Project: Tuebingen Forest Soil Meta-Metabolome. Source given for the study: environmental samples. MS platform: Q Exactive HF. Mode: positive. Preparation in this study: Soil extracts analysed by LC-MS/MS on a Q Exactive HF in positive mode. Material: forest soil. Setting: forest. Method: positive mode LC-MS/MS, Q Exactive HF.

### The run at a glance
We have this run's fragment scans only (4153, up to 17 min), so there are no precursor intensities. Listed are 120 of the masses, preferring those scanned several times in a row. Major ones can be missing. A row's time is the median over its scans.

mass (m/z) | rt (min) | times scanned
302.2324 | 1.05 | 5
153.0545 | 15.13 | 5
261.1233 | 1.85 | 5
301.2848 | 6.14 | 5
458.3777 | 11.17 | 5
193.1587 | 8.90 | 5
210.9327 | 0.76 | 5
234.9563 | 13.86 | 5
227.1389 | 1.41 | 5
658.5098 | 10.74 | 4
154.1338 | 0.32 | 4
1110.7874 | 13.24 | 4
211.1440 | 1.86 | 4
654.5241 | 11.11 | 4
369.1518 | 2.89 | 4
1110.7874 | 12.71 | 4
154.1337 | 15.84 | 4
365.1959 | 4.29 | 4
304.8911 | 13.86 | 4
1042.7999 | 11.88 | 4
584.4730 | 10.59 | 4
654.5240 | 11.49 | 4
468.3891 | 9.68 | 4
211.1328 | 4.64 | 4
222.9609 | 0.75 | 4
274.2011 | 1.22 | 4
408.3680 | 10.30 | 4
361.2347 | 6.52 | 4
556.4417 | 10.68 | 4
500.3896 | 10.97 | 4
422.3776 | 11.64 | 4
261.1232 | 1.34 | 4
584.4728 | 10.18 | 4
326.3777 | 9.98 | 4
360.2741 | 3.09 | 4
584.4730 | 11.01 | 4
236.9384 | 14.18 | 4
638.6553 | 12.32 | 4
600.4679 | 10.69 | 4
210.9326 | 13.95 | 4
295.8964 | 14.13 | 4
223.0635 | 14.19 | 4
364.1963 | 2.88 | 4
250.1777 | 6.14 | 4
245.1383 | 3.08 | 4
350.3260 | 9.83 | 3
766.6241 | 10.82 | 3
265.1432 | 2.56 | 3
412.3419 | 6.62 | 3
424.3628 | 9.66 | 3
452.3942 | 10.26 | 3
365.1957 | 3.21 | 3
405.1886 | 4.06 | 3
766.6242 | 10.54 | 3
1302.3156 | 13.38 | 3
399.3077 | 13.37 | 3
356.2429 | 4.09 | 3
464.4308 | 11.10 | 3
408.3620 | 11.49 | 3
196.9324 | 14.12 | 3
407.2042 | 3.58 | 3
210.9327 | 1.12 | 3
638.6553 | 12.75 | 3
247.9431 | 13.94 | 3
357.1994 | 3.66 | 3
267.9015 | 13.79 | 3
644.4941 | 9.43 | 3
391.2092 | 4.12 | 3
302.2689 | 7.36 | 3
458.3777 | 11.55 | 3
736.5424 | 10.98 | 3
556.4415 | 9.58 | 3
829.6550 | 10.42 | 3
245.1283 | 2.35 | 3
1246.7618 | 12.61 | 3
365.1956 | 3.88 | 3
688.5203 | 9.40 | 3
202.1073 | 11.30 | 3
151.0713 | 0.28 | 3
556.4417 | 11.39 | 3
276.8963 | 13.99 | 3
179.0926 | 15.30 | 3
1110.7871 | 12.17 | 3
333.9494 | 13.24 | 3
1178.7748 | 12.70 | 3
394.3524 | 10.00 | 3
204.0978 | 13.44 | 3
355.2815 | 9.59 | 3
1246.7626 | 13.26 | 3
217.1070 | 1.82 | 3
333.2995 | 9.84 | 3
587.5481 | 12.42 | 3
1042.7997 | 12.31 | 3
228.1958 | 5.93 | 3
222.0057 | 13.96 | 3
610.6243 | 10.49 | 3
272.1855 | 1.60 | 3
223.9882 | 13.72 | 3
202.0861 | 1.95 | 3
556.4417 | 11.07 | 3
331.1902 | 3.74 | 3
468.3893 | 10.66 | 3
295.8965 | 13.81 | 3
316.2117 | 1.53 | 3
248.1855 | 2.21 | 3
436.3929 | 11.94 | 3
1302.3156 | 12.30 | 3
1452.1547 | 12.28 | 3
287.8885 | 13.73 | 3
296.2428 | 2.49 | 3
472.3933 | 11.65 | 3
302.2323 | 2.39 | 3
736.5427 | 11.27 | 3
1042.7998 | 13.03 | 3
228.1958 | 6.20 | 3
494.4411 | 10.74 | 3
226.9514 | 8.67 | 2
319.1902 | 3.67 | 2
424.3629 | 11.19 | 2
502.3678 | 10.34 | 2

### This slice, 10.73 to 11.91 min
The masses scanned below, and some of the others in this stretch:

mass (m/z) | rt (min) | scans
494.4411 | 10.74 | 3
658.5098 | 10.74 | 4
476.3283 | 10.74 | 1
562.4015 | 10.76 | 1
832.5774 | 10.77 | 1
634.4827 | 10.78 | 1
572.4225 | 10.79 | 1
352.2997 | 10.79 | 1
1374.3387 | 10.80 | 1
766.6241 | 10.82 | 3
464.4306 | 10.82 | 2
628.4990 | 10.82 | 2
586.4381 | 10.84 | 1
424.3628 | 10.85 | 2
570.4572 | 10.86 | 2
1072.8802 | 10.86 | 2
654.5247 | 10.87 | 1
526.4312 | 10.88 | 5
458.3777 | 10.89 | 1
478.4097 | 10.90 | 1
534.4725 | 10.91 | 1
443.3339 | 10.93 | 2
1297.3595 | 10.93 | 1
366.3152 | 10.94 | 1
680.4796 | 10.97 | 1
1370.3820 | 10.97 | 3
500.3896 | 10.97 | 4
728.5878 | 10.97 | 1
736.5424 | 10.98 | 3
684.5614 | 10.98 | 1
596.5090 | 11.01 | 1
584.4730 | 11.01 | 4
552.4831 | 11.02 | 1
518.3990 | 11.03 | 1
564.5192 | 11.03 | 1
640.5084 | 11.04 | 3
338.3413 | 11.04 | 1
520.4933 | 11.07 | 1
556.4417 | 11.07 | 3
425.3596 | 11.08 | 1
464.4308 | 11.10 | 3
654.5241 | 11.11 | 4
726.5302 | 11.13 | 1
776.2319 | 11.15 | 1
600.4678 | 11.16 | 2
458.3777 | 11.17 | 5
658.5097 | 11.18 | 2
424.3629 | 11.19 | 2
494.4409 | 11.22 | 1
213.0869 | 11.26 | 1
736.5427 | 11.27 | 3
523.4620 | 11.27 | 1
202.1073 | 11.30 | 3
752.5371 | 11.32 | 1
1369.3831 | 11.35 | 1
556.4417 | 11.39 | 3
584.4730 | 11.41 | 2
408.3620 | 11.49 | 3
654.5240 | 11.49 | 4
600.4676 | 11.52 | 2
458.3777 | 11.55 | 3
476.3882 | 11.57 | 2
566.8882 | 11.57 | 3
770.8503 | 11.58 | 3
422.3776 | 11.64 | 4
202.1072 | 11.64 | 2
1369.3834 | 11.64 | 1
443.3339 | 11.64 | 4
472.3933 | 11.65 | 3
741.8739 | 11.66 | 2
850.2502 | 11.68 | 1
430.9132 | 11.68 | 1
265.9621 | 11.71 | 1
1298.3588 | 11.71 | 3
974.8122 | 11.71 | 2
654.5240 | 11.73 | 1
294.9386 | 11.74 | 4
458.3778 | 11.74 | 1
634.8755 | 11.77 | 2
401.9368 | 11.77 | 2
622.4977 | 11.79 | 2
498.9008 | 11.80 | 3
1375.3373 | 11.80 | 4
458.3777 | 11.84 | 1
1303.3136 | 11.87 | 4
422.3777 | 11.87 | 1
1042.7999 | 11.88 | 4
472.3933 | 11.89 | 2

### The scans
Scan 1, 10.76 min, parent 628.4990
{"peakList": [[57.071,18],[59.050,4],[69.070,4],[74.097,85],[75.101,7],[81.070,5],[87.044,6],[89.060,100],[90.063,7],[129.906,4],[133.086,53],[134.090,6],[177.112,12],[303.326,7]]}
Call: Tentative composition C32H70NO10+. Estimated probability 0.88. Class: Organooxygen compounds.
Peak assignments:
- m/z 57.071 C4H9+
- m/z 59.050 C3H7O+
- m/z 81.070 C6H9+
- m/z 87.044 C4H7O2+
- m/z 89.060 C4H9O2+
- m/z 133.086 C6H13O3+
- m/z 177.112 C8H17O4+

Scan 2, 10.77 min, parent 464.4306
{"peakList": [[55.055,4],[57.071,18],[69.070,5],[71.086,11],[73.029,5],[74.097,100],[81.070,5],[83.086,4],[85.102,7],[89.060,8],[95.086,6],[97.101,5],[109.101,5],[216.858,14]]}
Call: Small ions: 97.101 C7H13+, 95.086 C7H11+, 89.060 C4H9O2+, 85.102 C6H13+, 81.070 C6H9+, 74.097 C4H12N+, 73.029 C3H5O2+, 71.086 C5H11+.

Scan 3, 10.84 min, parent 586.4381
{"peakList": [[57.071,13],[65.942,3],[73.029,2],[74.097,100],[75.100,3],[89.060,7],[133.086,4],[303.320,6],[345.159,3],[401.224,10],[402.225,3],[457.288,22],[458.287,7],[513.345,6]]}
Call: Small ions: 89.060 C4H9O2+, 74.097 C4H12N+. Formula candidates: C36H61NO3P+ 0.14.

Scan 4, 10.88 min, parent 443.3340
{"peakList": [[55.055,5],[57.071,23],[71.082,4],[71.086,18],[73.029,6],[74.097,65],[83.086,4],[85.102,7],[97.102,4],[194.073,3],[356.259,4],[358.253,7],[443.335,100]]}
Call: Composition C23H48NaO6+; not identified further. This ion alone may not settle the call.

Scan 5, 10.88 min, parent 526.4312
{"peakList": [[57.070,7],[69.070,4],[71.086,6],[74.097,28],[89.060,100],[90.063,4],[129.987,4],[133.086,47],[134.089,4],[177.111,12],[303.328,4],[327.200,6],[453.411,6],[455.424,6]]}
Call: Tentative composition C27H60NO8+. Estimated probability 0.62. Class: Organooxygen compounds.
Peak assignments:
- m/z 57.070 C4H9+
- m/z 71.086 C5H11+

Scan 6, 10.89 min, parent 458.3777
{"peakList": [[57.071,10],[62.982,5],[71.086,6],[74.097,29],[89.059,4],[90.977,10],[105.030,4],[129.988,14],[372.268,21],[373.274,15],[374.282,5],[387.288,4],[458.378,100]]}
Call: Small ions: 74.097 C4H12N+, 71.086 C5H11+.

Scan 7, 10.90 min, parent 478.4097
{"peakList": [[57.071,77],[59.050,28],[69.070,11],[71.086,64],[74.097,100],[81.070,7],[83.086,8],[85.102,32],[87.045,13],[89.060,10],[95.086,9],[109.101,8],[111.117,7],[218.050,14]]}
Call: Tentative composition C26H56NO6+. Estimated probability 0.62.
Peak assignments:
- m/z 57.071 C4H9+
- m/z 59.050 C3H7O+
- m/z 69.070 C5H9+
- m/z 71.086 C5H11+
- m/z 81.070 C6H9+
- m/z 83.086 C6H11+
- m/z 85.102 C6H13+
- m/z 87.045 C4H7O2+
- m/z 95.086 C7H11+
- m/z 109.101 C8H13+
- m/z 111.117 C8H15+

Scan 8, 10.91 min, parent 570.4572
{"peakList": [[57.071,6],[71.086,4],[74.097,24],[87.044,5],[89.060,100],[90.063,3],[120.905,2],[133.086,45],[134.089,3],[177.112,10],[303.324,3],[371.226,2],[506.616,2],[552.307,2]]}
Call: Tentative composition C29H64NO9+. Estimated probability 0.83. Class: Organooxygen compounds.
Peak assignments:
- m/z 57.071 C4H9+
- m/z 71.086 C5H11+
- m/z 87.044 C4H7O2+
- m/z 89.060 C4H9O2+
- m/z 133.086 C6H13O3+
- m/z 177.112 C8H17O4+

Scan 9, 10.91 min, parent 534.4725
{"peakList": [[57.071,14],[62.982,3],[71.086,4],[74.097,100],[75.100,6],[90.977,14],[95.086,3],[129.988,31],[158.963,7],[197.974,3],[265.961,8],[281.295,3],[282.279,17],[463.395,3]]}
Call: Tentative composition C30H64NO6+. Estimated probability 0.51.
Peak assignments:
- m/z 57.071 C4H9+
- m/z 282.279 C18H36NO+

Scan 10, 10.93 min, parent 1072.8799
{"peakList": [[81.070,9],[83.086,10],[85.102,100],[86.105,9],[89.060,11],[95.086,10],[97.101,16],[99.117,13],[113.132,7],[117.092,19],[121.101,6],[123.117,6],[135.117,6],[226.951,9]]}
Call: Small ions: 121.101 C9H13+, 117.092 C6H13O2+, 113.132 C8H17+, 99.117 C7H15+, 97.101 C7H13+, 95.086 C7H11+, 89.060 C4H9O2+, 85.102 C6H13+, 83.086 C6H11+, 81.070 C6H9+.

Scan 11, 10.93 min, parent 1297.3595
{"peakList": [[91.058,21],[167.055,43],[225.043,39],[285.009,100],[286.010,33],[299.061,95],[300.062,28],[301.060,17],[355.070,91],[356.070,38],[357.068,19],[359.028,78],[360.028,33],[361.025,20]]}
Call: Likely siloxane background ion. Estimated probability 0.95.

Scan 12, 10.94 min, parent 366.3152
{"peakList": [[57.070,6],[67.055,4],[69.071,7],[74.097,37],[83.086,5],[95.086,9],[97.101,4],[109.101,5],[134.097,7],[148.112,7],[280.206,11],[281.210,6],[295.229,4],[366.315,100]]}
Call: Formula candidates: C26H40N+ 0.85. Under C26H40N+: peaks explained: 280.206 C20H26N+, 148.112 C10H14N+, 134.097 C9H12N+, 109.101 C8H13+, 97.101 C7H13+, 95.086 C7H11+, 83.086 C6H11+, 74.097 C4H12N+, 69.071 C5H9+, 67.055 C5H7+, 57.070 C4H9+.

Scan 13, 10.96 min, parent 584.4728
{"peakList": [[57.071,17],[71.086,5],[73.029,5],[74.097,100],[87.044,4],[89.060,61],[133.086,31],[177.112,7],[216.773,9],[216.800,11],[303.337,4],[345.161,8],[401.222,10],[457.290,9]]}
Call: Tentative composition C30H66NO9+. Estimated probability 0.80. Class: Organooxygen compounds.
Peak assignments:
- m/z 57.071 C4H9+
- m/z 71.086 C5H11+
- m/z 73.029 C3H5O2+
- m/z 87.044 C4H7O2+
- m/z 89.060 C4H9O2+
- m/z 133.086 C6H13O3+
- m/z 177.112 C8H17O4+

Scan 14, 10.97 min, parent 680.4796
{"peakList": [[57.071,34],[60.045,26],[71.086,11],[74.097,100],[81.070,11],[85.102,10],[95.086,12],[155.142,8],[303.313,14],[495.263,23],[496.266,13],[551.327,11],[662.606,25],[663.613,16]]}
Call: Tentative composition C42H67NO4P+. The call may need more than this one scan. Estimated probability 0.67.
Peak assignments:
- m/z 57.071 C4H9+
- m/z 71.086 C5H11+
- m/z 81.070 C6H9+
- m/z 85.102 C6H13+
- m/z 95.086 C7H11+

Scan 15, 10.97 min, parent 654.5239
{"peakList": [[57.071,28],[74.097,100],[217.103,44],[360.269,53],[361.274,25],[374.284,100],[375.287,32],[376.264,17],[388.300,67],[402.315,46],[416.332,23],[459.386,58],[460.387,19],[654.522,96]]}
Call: Small ions: 74.097 C4H12N+.

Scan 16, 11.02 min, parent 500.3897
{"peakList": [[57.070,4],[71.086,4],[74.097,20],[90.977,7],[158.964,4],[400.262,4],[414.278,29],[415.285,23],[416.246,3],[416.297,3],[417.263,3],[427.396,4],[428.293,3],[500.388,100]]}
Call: Small ions: 74.097 C4H12N+, 71.086 C5H11+, 57.070 C4H9+.

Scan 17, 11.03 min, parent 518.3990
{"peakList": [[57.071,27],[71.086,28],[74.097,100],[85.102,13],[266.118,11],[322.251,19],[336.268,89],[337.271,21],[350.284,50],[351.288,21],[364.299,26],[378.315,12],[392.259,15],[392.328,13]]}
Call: Small ions: 85.102 C6H13+, 74.097 C4H12N+, 71.086 C5H11+.

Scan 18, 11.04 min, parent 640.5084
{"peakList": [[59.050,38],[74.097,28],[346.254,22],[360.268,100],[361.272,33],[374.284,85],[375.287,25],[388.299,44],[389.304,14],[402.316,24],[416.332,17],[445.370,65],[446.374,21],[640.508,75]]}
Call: Small ions: 74.097 C4H12N+.

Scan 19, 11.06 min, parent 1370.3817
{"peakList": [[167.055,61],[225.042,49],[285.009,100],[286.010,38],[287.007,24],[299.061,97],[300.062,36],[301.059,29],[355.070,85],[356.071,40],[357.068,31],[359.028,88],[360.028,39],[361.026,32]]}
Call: Likely siloxane background ion. Estimated probability 0.95.

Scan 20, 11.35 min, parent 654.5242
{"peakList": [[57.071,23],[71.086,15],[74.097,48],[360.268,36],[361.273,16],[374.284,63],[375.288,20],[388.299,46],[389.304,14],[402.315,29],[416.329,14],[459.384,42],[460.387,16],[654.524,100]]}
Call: Small ions: 74.097 C4H12N+.

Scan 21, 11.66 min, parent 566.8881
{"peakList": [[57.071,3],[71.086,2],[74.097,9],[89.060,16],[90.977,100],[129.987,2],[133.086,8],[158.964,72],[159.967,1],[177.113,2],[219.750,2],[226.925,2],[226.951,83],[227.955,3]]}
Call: Likely salt cluster ion. Estimated probability 0.80.

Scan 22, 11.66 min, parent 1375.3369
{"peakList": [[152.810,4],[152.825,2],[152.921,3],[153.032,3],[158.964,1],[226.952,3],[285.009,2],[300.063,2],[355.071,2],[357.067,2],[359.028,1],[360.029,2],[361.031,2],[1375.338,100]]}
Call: No confident match or formula.

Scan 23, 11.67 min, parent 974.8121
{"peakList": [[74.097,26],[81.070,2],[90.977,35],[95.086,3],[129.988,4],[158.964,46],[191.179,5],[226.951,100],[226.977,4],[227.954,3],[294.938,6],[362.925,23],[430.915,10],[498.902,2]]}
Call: Likely salt cluster ion. Estimated probability 0.88.

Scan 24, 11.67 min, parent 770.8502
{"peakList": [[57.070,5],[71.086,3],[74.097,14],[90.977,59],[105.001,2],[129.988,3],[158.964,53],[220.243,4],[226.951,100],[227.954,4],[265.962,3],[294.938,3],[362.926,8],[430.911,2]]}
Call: Small ions: 74.097 C4H12N+, 57.070 C4H9+.

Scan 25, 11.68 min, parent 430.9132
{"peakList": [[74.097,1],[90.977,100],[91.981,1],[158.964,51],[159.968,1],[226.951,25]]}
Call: Likely salt cluster ion. Estimated probability 0.84.

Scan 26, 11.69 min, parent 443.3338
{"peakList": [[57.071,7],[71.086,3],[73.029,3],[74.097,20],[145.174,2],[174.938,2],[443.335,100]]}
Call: Composition C23H48NaO6+; not identified further. This ion alone may not settle the call.

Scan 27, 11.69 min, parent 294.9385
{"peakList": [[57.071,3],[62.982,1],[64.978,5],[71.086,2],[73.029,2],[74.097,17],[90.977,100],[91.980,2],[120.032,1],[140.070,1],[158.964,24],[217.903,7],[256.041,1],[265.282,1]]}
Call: Likely salt cluster ion. Estimated probability 0.80.

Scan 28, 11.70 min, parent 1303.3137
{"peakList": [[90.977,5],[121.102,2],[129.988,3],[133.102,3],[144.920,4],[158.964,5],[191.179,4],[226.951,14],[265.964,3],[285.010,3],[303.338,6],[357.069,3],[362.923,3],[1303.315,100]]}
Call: Small ions: 133.102 C10H13+, 121.102 C9H13+.

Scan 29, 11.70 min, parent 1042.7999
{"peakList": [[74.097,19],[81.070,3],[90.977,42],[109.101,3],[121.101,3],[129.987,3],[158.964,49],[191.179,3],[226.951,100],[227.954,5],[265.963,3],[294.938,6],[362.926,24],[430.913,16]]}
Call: Likely salt cluster ion. Estimated probability 0.90.

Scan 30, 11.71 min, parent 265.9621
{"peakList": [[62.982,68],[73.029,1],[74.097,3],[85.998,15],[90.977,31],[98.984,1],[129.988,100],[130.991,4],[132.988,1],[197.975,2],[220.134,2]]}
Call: Likely inorganic or metal-containing ion. Estimated probability 0.80.

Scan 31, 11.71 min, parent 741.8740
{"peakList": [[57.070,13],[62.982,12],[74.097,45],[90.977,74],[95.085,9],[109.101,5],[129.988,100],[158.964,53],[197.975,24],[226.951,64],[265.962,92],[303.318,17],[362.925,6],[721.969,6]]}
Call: Small ions: 109.101 C8H13+, 95.085 C7H11+, 74.097 C4H12N+, 57.070 C4H9+.

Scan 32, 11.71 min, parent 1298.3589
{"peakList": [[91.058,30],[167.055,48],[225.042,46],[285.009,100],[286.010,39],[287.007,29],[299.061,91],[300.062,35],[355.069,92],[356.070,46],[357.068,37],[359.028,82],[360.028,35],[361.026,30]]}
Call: Likely siloxane background ion. Estimated probability 0.95.

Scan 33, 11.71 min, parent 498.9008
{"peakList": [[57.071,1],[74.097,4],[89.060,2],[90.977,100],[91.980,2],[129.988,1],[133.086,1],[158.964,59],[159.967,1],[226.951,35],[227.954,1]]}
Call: Likely salt cluster ion. Estimated probability 0.96.

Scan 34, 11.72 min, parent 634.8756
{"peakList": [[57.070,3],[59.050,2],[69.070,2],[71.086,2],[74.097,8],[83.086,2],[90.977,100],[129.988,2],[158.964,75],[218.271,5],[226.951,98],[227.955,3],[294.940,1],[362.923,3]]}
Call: Likely salt cluster ion. Estimated probability 0.80.

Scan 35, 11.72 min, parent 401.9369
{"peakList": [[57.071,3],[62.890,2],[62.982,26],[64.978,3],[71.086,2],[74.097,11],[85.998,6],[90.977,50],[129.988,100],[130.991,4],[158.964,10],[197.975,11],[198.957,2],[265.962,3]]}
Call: Likely inorganic or metal-containing ion. Estimated probability 0.80.

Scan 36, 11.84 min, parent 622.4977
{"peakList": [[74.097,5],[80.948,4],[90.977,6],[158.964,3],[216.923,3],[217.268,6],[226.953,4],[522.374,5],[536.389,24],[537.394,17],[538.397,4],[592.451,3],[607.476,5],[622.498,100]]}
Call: Small ions: 74.097 C4H12N+.

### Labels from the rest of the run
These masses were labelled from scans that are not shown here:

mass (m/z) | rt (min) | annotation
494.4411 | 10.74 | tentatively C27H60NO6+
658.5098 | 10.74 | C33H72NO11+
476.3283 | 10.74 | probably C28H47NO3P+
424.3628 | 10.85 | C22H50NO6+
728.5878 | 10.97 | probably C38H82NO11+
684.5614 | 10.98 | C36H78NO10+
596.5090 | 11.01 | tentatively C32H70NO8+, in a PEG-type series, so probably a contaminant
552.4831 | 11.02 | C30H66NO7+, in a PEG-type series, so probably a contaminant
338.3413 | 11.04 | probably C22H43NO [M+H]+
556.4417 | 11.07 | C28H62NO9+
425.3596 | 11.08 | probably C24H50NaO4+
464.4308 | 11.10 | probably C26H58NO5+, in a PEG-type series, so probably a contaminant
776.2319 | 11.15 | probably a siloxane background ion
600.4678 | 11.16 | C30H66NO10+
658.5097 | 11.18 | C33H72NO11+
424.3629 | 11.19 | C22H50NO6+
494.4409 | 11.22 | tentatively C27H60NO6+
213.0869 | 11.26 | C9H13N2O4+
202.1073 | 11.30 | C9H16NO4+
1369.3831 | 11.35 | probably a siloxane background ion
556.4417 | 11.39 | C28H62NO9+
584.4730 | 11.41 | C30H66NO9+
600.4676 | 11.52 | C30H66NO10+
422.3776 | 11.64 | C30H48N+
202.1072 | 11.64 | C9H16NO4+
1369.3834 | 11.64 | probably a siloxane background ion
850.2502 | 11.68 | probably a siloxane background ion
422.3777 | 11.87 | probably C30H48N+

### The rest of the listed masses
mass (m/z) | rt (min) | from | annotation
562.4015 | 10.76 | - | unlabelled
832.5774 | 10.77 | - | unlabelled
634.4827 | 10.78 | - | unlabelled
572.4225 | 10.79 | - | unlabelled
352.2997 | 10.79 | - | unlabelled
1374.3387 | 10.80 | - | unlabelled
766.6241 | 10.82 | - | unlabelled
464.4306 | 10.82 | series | likely an ethoxylated polymer, one of a series with steps of C2H4O
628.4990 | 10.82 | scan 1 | tentatively C32H70NO10+
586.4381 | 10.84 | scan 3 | unlabelled
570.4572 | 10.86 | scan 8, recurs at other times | tentatively C29H64NO9+ (perhaps background, or a peak's tail)
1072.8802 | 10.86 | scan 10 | unlabelled
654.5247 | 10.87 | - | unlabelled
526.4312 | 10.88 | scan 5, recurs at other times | tentatively C27H60NO8+ (perhaps background, or a peak's tail)
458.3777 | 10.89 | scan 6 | unlabelled
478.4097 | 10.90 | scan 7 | tentatively C26H56NO6+
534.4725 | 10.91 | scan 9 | tentatively C30H64NO6+
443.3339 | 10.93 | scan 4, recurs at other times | probably C23H48NaO6+ (perhaps background, or a peak's tail)
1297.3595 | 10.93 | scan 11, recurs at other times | probably a siloxane background ion (perhaps background, or a peak's tail)
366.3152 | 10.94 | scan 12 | unlabelled
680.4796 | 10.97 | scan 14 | tentatively C42H67NO4P+
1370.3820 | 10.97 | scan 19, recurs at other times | probably a siloxane background ion (perhaps background, or a peak's tail)
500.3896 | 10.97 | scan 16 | unlabelled
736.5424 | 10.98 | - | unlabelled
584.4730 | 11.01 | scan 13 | tentatively C30H66NO9+
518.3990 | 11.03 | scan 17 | unlabelled
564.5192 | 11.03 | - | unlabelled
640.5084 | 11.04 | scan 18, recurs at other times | unlabelled (perhaps background, or a peak's tail)
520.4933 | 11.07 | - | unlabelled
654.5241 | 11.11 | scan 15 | unlabelled
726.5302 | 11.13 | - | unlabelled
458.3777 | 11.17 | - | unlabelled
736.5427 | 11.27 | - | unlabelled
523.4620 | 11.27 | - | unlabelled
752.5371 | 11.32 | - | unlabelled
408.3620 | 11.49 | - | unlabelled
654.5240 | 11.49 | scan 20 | unlabelled
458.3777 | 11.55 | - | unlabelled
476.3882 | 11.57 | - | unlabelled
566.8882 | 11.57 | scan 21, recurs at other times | probably a salt cluster ion (perhaps background, or a peak's tail)
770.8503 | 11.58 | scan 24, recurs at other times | unlabelled (perhaps background, or a peak's tail)
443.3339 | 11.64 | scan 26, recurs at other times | probably C23H48NaO6+ (perhaps background, or a peak's tail)
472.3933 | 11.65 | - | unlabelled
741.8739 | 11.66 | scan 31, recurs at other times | unlabelled (perhaps background, or a peak's tail)
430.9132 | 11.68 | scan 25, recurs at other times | probably a salt cluster ion (perhaps background, or a peak's tail)
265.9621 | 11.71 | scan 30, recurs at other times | probably an inorganic or metal-containing ion (perhaps background, or a peak's tail)
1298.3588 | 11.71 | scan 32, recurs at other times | probably a siloxane background ion (perhaps background, or a peak's tail)
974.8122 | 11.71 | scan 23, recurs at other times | probably a salt cluster ion (perhaps background, or a peak's tail)
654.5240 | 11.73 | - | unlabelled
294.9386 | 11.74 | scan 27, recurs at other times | probably a salt cluster ion (perhaps background, or a peak's tail)
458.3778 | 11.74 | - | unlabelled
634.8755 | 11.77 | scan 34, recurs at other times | probably a salt cluster ion (perhaps background, or a peak's tail)
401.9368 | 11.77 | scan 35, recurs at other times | probably an inorganic or metal-containing ion (perhaps background, or a peak's tail)
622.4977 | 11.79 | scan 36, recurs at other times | unlabelled (perhaps background, or a peak's tail)
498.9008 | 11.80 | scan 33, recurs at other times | probably a salt cluster ion (perhaps background, or a peak's tail)
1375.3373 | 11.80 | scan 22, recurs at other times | unlabelled (perhaps background, or a peak's tail)
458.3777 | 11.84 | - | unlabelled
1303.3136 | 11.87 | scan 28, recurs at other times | unlabelled (perhaps background, or a peak's tail)
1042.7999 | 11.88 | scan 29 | probably a salt cluster ion
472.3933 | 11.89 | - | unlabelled